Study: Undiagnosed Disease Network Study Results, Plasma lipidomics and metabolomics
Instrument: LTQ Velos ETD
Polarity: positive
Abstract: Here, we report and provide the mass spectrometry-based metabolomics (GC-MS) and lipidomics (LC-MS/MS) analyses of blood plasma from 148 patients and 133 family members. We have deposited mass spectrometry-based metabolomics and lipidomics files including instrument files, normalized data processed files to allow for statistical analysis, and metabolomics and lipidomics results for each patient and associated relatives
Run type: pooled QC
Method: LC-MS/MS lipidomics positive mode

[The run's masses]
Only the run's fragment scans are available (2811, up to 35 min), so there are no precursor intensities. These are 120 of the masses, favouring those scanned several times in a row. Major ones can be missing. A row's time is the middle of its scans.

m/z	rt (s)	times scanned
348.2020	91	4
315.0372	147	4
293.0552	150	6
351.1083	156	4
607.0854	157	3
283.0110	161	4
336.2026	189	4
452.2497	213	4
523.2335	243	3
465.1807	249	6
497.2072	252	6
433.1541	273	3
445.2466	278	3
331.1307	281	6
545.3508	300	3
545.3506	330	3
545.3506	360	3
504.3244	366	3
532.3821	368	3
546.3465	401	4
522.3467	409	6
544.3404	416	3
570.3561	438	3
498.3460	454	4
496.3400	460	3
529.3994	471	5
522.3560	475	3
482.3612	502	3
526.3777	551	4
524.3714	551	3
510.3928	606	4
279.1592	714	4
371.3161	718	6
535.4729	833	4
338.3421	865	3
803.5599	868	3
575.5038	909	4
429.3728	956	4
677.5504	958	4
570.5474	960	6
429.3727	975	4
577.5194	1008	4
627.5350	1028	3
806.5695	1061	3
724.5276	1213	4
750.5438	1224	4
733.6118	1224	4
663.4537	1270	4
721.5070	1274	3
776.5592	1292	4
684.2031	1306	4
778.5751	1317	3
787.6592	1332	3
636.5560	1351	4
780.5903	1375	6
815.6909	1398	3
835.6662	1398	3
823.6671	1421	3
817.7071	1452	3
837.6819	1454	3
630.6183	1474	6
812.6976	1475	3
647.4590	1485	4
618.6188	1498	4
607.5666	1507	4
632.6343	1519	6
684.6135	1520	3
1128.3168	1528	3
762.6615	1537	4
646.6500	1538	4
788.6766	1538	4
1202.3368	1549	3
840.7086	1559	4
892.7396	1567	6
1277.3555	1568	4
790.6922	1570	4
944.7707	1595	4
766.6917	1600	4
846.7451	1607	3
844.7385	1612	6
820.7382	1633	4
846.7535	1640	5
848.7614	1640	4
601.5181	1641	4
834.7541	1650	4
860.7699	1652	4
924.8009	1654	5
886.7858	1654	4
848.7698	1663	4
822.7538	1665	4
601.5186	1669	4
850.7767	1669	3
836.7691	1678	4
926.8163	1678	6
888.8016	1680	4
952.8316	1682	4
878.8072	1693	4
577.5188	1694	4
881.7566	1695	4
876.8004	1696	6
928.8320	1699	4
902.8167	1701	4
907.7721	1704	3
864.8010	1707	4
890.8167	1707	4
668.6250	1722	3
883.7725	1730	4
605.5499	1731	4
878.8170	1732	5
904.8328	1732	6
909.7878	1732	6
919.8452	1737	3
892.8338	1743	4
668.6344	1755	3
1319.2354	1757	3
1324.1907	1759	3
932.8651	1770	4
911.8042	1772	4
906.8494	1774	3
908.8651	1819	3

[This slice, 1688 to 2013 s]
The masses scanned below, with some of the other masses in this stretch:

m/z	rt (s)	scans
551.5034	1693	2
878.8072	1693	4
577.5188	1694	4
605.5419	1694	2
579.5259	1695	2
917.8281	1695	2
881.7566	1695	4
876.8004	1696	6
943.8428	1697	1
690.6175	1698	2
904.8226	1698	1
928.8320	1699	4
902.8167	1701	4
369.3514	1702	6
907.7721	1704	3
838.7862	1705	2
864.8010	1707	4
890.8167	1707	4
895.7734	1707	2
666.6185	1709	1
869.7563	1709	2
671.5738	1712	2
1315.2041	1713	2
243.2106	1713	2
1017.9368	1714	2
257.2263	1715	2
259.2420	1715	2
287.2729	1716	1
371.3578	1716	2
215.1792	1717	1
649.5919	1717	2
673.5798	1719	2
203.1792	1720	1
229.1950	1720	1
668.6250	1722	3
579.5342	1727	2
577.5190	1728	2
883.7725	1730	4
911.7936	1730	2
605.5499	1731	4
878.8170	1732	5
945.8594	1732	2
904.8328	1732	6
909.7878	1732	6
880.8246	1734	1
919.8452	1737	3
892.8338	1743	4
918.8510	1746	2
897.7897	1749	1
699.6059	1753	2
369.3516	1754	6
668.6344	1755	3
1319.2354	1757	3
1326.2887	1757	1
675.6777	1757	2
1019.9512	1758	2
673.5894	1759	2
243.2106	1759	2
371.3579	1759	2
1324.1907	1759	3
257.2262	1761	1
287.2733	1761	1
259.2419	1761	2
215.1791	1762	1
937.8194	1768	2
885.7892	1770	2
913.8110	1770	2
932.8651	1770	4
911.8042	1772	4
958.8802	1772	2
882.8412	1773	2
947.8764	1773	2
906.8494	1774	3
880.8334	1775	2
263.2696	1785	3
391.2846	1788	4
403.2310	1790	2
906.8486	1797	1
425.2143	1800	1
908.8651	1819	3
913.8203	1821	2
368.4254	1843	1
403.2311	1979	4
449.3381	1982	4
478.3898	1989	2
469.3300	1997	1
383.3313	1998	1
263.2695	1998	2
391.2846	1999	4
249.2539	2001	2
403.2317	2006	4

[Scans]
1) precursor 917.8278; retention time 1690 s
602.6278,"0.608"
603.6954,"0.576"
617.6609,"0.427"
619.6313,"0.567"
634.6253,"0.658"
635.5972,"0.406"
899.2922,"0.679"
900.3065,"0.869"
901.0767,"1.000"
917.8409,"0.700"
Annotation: Tentative composition C57H109N2O6+. This ion alone may not settle the call.

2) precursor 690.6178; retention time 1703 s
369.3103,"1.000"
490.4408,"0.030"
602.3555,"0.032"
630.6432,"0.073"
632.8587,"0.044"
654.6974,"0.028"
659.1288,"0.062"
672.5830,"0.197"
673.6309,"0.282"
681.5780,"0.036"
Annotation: Tentative composition C47H80NO2+. A better scan would help confirm this. Some main peaks are unassigned, so the spectrum may be mixed.

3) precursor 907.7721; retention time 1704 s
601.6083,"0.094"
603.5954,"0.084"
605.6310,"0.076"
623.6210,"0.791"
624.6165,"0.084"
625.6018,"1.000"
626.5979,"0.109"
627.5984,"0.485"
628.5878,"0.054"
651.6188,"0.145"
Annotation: Ion formula C57H104NaO6+; adduct and structure open. A better scan would help confirm this.

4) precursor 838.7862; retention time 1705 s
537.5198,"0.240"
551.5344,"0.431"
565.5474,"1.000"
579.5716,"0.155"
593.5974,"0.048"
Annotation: Tentative composition C52H104NO6+.

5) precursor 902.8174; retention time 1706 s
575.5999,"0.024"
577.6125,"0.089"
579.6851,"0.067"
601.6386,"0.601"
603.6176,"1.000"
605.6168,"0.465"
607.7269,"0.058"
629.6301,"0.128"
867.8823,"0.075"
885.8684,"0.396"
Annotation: Tentative composition C57H108NO6+.

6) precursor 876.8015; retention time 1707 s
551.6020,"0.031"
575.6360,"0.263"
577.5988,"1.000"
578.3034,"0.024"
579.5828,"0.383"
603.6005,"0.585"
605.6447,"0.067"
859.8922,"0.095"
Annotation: Ion formula C55H106NO6+; adduct and structure open. A better scan would help confirm this.

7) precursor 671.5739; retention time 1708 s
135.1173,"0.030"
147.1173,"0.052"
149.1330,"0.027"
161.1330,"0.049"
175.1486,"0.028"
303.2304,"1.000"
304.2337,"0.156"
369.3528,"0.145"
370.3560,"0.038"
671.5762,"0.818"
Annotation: Tentatively the lipid CE 18:2 (C45H76O2, [M+Na]+). Estimated probability 0.57.
Fragment ions:
m/z 147.1173 C11H15+
m/z 161.1330 C12H17+
m/z 303.2304 C18H32NaO2+
m/z 369.3528 C27H45+
m/z 671.5762 C45H76NaO2+ precursor

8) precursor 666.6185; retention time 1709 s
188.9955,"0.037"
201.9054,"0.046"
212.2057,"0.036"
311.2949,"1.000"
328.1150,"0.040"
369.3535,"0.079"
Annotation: Comes out with scan 7, and together they fit one molecule, C45H76O2, as [M+Na]+ there and [M+NH4]+ here. Likely the lipid CE 18:2 (C45H76O2, [M+NH4]+). Estimated probability 0.80.
Fragment ions:
m/z 311.2949 C20H39O2+
m/z 369.3535 C27H45+

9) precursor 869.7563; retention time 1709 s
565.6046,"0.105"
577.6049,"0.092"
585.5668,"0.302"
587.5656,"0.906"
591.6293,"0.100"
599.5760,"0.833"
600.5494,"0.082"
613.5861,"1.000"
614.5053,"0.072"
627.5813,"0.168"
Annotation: Ion formula C54H102NaO6+; adduct and structure open. A better scan would help confirm this.

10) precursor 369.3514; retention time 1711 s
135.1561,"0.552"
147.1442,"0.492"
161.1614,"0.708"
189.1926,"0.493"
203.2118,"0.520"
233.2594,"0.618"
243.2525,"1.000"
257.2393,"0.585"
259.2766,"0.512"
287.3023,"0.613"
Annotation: Tentative composition C27H45+. A better scan would help confirm this. Some main peaks are unassigned, so the spectrum may be mixed.

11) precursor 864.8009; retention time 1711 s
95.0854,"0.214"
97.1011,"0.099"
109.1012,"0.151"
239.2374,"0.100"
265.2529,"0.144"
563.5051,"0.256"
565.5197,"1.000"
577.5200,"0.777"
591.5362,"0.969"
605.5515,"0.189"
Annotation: triacylglycerol; TG 51:1; C54H102O6; [M+NH4]+.
Fragment ions:
m/z 95.0854 C7H11+
m/z 97.1011 C7H13+
m/z 109.1012 C8H13+
m/z 239.2374 C16H31O+
m/z 265.2529 C18H33O+
m/z 563.5051 C36H67O4+
m/z 565.5197 C36H69O4+
m/z 577.5200 C37H69O4+
m/z 591.5362 C38H71O4+
m/z 605.5515 C39H73O4+

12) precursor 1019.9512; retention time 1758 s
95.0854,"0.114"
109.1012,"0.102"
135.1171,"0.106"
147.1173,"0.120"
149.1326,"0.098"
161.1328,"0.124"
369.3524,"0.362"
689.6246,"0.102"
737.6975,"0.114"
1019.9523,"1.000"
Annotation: Ion C72H123O2+, likely [M+H]+ of C72H122O2; structure open. A better scan would help confirm this. Estimated probability 0.71.
Fragment ions:
m/z 95.0854 C7H11+
m/z 109.1012 C8H13+
m/z 135.1171 C10H15+
m/z 147.1173 C11H15+
m/z 149.1326 C11H17+
m/z 161.1328 C12H17+
m/z 369.3524 C27H45+
m/z 689.6246 C48H81O2+
m/z 737.6975 C54H89+
m/z 1019.9523 C72H123O2+ precursor
Structure candidates for C72H122O2 [M+H]+, most likely first:
CC(C)CCCC(C)C1CCC2C3CC=C4CC(CCCCCCCCC=CCCCCCCCC(=O)OC5CCC6(C)C(=CCC7C6CCC6(C)C(C(C)CCCC(C)C)CCC76)C5)CCC4(C)C3CCC12C, p=0.25
none of these, p=0.75

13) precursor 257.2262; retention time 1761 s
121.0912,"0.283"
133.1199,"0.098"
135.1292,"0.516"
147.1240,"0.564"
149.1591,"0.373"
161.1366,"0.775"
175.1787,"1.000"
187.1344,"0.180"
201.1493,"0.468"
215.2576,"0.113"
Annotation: Ion formula C19H29+; adduct and structure open. A better scan would help confirm this. Some main peaks are unassigned, so the spectrum may be mixed.

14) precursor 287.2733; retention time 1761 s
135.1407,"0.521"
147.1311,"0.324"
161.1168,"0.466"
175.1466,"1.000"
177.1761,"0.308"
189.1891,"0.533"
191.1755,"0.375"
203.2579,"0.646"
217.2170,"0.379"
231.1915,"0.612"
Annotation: Ion formula C21H35+; adduct and structure open. A better scan would help confirm this. Some main peaks are unassigned, so the spectrum may be mixed.

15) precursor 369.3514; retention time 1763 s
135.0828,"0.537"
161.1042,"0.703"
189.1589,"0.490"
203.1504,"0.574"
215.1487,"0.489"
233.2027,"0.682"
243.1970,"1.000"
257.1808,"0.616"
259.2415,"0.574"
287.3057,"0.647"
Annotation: Tentative composition C27H45+. A better scan would help confirm this. Some main peaks are unassigned, so the spectrum may be mixed.

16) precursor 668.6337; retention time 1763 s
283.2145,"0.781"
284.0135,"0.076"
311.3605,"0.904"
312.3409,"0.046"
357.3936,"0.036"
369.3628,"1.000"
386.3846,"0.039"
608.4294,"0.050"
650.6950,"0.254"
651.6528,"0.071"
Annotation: Ion formula C45H82NO2+; adduct and structure open. A better scan would help confirm this. Some main peaks are unassigned, so the spectrum may be mixed.

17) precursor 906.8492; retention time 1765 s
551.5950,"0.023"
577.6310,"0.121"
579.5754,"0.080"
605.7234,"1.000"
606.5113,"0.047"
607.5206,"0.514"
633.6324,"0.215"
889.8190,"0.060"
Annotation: Tentative composition C57H112NO6+. A better scan would help confirm this.

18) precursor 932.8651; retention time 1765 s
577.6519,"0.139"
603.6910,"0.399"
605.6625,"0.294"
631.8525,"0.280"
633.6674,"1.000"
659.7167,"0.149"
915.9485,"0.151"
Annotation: Tentative composition C59H114NO6+.

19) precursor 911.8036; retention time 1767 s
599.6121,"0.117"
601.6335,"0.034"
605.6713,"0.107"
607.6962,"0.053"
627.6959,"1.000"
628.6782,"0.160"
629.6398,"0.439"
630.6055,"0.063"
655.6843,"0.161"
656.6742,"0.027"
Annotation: Ion formula C57H108NaO6+; adduct and structure open. A better scan would help confirm this.

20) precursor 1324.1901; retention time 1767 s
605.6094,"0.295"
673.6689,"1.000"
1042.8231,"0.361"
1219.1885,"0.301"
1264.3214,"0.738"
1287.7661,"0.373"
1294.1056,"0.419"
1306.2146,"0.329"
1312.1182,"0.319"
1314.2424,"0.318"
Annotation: Tentative composition C90H156NaO4+. This ion alone may not settle the call.

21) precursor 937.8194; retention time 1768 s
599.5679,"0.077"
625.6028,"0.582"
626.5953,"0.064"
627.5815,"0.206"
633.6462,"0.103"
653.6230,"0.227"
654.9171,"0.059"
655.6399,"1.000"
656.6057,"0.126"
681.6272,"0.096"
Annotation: Ion C59H110NaO6+, likely [M+Na]+ of C59H110O6; structure open. A better scan would help confirm this. Estimated probability 0.87.

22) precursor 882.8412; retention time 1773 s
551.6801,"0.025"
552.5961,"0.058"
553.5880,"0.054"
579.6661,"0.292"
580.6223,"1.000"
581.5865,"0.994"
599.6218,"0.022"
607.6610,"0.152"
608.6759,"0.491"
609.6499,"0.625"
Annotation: Ion formula C55H110NO6+; adduct and structure open. The selected precursor is its M+2 isotope peak.

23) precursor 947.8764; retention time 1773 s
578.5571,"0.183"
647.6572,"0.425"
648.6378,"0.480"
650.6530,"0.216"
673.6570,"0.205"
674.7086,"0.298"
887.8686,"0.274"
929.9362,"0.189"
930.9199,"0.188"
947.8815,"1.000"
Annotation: Tentative composition C59H115N2O6+. This ion alone may not settle the call.

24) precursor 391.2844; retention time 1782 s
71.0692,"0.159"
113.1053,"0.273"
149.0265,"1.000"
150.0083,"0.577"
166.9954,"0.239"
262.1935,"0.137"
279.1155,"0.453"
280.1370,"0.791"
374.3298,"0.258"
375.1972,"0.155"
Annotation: Tentative composition C24H39O4+. Some main peaks are unassigned, so the spectrum may be mixed.

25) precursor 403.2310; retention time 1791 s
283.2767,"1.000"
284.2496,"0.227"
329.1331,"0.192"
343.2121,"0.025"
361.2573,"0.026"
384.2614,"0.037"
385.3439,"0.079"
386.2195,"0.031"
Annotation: Tentative composition C20H35O8+. A better scan would help confirm this. Some main peaks are unassigned, so the spectrum may be mixed.

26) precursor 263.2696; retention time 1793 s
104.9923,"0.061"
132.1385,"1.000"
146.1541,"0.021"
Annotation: Tentative composition C14H35N2O2+. Estimated probability 0.74.
Fragment ions:
m/z 132.1385 C7H18NO+

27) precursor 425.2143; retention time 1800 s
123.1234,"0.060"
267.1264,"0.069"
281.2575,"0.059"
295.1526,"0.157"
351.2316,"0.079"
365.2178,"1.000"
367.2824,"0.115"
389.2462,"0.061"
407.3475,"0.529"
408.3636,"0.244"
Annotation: Tentative composition C20H34NaO8+. Estimated probability 0.66.
Fragment ions:
m/z 295.1526 C14H24NaO5+
m/z 365.2178 C17H33O8+ (loss of C3HNa)

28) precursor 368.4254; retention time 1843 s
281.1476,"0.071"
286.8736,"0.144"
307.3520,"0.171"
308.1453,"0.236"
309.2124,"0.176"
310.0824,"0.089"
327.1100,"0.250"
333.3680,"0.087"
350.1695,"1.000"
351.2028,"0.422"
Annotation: Tentative composition C25H54N+. Some main peaks are unassigned, so the spectrum may be mixed.

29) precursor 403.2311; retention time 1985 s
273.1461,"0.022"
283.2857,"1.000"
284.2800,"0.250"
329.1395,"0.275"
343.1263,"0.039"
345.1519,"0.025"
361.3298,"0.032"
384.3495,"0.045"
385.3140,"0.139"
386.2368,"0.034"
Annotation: Tentative composition C20H35O8+. A better scan would help confirm this. Some main peaks are unassigned, so the spectrum may be mixed.

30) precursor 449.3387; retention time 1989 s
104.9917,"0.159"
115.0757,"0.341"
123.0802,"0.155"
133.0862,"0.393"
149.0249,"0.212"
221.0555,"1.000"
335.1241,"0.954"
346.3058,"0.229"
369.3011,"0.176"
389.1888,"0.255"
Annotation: Ion formula C26H45N2O4+; adduct and structure open. A better scan would help confirm this.

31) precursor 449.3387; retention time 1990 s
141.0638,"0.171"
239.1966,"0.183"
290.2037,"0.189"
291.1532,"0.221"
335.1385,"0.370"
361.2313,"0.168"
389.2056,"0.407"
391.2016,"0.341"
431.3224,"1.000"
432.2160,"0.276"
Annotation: Tentative composition C26H45N2O4+. A better scan would help confirm this.

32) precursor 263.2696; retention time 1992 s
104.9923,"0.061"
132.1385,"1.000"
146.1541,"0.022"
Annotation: Tentative composition C14H35N2O2+. Estimated probability 0.74.
Fragment ions:
m/z 132.1385 C7H18NO+

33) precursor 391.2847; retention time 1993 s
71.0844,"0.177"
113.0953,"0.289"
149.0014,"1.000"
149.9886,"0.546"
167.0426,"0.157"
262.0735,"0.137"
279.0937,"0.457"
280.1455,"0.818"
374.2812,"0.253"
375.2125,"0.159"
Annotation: Tentative composition C24H39O4+. Some main peaks are unassigned, so the spectrum may be mixed.

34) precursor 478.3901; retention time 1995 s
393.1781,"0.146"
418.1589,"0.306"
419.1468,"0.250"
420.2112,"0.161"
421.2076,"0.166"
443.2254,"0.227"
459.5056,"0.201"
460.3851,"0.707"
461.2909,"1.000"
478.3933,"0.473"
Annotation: Tentative composition C29H52NO4+. A better scan would help confirm this. Some main peaks are unassigned, so the spectrum may be mixed.

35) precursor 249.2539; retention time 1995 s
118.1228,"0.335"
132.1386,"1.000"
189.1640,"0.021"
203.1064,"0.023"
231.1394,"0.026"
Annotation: Low-mass fragments fit 132.1386 C7H18NO+, 118.1228 C6H16NO+.

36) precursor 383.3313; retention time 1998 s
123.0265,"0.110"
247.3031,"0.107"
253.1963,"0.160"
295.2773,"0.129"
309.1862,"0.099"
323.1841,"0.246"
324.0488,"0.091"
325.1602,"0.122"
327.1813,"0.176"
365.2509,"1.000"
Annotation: Tentative composition C27H43O+. A better scan would help confirm this. Some main peaks are unassigned, so the spectrum may be mixed.

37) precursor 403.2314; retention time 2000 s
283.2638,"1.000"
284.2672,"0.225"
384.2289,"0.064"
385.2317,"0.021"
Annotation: Tentative composition C20H35O8+. A better scan would help confirm this. Estimated probability 0.55.

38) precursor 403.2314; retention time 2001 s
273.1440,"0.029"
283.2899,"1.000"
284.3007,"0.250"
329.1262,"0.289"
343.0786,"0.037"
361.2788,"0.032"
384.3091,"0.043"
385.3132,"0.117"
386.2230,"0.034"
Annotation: Tentative composition C20H35O8+. A better scan would help confirm this. Some main peaks are unassigned, so the spectrum may be mixed.

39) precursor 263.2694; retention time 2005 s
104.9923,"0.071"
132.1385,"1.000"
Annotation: Tentative composition C14H35N2O2+. Estimated probability 0.74.
Fragment ions:
m/z 132.1385 C7H18NO+

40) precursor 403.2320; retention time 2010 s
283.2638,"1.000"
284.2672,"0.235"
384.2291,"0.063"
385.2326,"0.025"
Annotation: Tentative composition C20H35O8+. Estimated probability 0.51.

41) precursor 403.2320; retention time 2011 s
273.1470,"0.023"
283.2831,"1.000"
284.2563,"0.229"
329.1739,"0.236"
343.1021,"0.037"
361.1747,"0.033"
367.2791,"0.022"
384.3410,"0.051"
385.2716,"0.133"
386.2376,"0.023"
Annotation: Tentative composition C20H35O8+. A better scan would help confirm this. Some main peaks are unassigned, so the spectrum may be mixed.

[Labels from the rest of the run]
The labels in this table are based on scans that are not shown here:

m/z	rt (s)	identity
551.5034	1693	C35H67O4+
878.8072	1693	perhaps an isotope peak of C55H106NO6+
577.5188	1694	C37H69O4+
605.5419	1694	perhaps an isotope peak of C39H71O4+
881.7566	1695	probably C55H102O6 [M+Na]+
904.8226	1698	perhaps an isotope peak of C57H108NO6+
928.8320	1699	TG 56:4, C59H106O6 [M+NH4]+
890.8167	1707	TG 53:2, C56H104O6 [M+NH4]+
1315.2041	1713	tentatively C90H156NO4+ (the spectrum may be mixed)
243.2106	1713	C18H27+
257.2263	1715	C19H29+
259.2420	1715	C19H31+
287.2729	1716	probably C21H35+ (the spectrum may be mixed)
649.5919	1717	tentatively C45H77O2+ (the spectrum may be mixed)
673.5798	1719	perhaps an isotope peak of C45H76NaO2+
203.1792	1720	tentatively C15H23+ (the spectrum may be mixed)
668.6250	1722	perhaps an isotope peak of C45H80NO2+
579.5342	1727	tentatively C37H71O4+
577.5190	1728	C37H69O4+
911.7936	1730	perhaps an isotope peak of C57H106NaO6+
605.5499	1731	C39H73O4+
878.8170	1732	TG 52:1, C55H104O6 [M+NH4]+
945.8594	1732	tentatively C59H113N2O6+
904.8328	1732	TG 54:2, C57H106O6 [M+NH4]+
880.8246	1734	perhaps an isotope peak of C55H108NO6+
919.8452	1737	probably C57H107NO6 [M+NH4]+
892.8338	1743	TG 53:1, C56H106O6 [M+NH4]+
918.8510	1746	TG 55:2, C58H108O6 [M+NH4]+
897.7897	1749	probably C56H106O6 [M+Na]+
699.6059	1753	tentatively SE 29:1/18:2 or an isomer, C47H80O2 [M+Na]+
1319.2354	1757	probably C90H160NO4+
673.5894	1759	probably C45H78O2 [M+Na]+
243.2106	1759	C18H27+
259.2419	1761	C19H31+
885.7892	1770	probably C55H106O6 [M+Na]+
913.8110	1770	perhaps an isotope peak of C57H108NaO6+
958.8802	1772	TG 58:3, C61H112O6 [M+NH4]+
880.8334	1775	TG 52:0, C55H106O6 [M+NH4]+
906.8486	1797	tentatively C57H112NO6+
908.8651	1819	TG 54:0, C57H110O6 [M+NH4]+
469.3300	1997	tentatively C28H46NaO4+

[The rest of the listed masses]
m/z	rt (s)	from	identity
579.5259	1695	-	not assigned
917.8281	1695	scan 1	tentatively C57H109N2O6+
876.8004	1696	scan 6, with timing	probably [M+NH4]+ of the molecule that gives 881.7566 (C55H102O6)
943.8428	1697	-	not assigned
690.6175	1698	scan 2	tentatively C47H80NO2+ (the spectrum may be mixed)
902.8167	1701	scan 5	tentatively C57H108NO6+
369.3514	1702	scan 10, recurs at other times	tentatively C27H45+ (the spectrum may be mixed) (perhaps background, or a peak's tail)
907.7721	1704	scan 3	probably C57H104NaO6+
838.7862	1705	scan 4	tentatively C52H104NO6+
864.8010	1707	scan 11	TG 51:1, C54H102O6 [M+NH4]+
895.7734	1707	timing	probably [M+Na]+ of the molecule that gives 890.8167 (TG 53:2)
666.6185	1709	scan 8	likely CE 18:2, C45H76O2 [M+NH4]+
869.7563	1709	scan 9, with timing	probably [M+Na]+ of the molecule that gives 864.8010 (TG 51:1)
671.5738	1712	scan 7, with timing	probably [M+Na]+ of the molecule that gives 666.6185 (likely CE 18:2)
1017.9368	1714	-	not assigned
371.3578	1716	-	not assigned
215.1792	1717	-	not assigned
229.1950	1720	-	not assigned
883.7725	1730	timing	probably [M+Na]+ of the molecule that gives 878.8170 (TG 52:1)
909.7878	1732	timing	probably [M+Na]+ of the molecule that gives 904.8328 (TG 54:2)
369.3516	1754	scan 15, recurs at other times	tentatively C27H45+ (the spectrum may be mixed) (perhaps background, or a peak's tail)
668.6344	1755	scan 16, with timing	probably [M+NH4]+ of the molecule that gives 673.5894 (C45H78O2)
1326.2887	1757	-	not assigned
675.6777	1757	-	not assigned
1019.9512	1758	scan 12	probably C72H122O2 [M+H]+
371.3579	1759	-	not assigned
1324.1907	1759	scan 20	tentatively C90H156NaO4+
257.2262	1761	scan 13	probably C19H29+ (the spectrum may be mixed)
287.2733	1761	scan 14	probably C21H35+ (the spectrum may be mixed)
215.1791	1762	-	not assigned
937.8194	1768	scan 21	probably C59H110O6 [M+Na]+
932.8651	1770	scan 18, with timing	probably [M+NH4]+ of the molecule that gives 937.8194 (C59H110O6)
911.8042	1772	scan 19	probably C57H108NaO6+
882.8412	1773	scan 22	perhaps an isotope peak of C55H110NO6+
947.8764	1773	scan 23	tentatively C59H115N2O6+
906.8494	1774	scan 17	tentatively C57H112NO6+
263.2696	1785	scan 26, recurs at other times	tentatively C14H35N2O2+ (perhaps background, or a peak's tail)
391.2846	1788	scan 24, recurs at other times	tentatively C24H39O4+ (the spectrum may be mixed) (perhaps background, or a peak's tail)
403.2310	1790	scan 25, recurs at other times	tentatively C20H35O8+ (the spectrum may be mixed) (perhaps background, or a peak's tail)
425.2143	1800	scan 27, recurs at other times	tentatively C20H34NaO8+ (perhaps background, or a peak's tail)
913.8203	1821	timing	probably [M+Na]+ of the molecule that gives 908.8651 (TG 54:0)
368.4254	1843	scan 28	tentatively C25H54N+ (the spectrum may be mixed)
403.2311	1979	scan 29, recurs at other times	tentatively C20H35O8+ (the spectrum may be mixed) (perhaps background, or a peak's tail)
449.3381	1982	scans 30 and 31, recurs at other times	probably C26H45N2O4+ (perhaps background, or a peak's tail)
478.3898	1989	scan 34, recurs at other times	tentatively C29H52NO4+ (the spectrum may be mixed) (perhaps background, or a peak's tail)
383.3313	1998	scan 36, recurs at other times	tentatively C27H43O+ (the spectrum may be mixed) (perhaps background, or a peak's tail)
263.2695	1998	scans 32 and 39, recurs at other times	tentatively C14H35N2O2+ (perhaps background, or a peak's tail)
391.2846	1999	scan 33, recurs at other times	tentatively C24H39O4+ (the spectrum may be mixed) (perhaps background, or a peak's tail)
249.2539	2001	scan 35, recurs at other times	not assigned (perhaps background, or a peak's tail)
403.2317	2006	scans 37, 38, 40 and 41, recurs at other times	tentatively C20H35O8+ (perhaps background, or a peak's tail)

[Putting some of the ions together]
- At 1695 s, 2 masses probably come from one molecule, C55H102O6: 881.7566 [M+Na]+ and 876.8004 [M+NH4]+.
- At 1707 s, 2 masses probably come from one molecule, TG 51:1 (C54H102O6): 864.8010 [M+NH4]+ and 869.7563 [M+Na]+.
- At 1707 s, 2 masses probably come from one molecule, TG 53:2 (C56H104O6): 890.8167 [M+NH4]+ and 895.7734 [M+Na]+.
- At 1709 s, 2 masses probably come from one molecule, likely CE 18:2 (C45H76O2): 666.6185 [M+NH4]+ and 671.5738 [M+Na]+.
- At 1732 s, 2 masses probably come from one molecule, TG 52:1 (C55H104O6): 878.8170 [M+NH4]+ and 883.7725 [M+Na]+.
- At 1732 s, 2 masses probably come from one molecule, TG 54:2 (C57H106O6): 904.8328 [M+NH4]+ and 909.7878 [M+Na]+.
- At 1759 s, 2 masses probably come from one molecule, C45H78O2: 673.5894 [M+Na]+ and 668.6344 [M+NH4]+.
- At 1768 s, 2 masses probably come from one molecule, C59H110O6: 937.8194 [M+Na]+ and 932.8651 [M+NH4]+.
- At 1819 s, 2 masses probably come from one molecule, TG 54:0 (C57H110O6): 908.8651 [M+NH4]+ and 913.8203 [M+Na]+.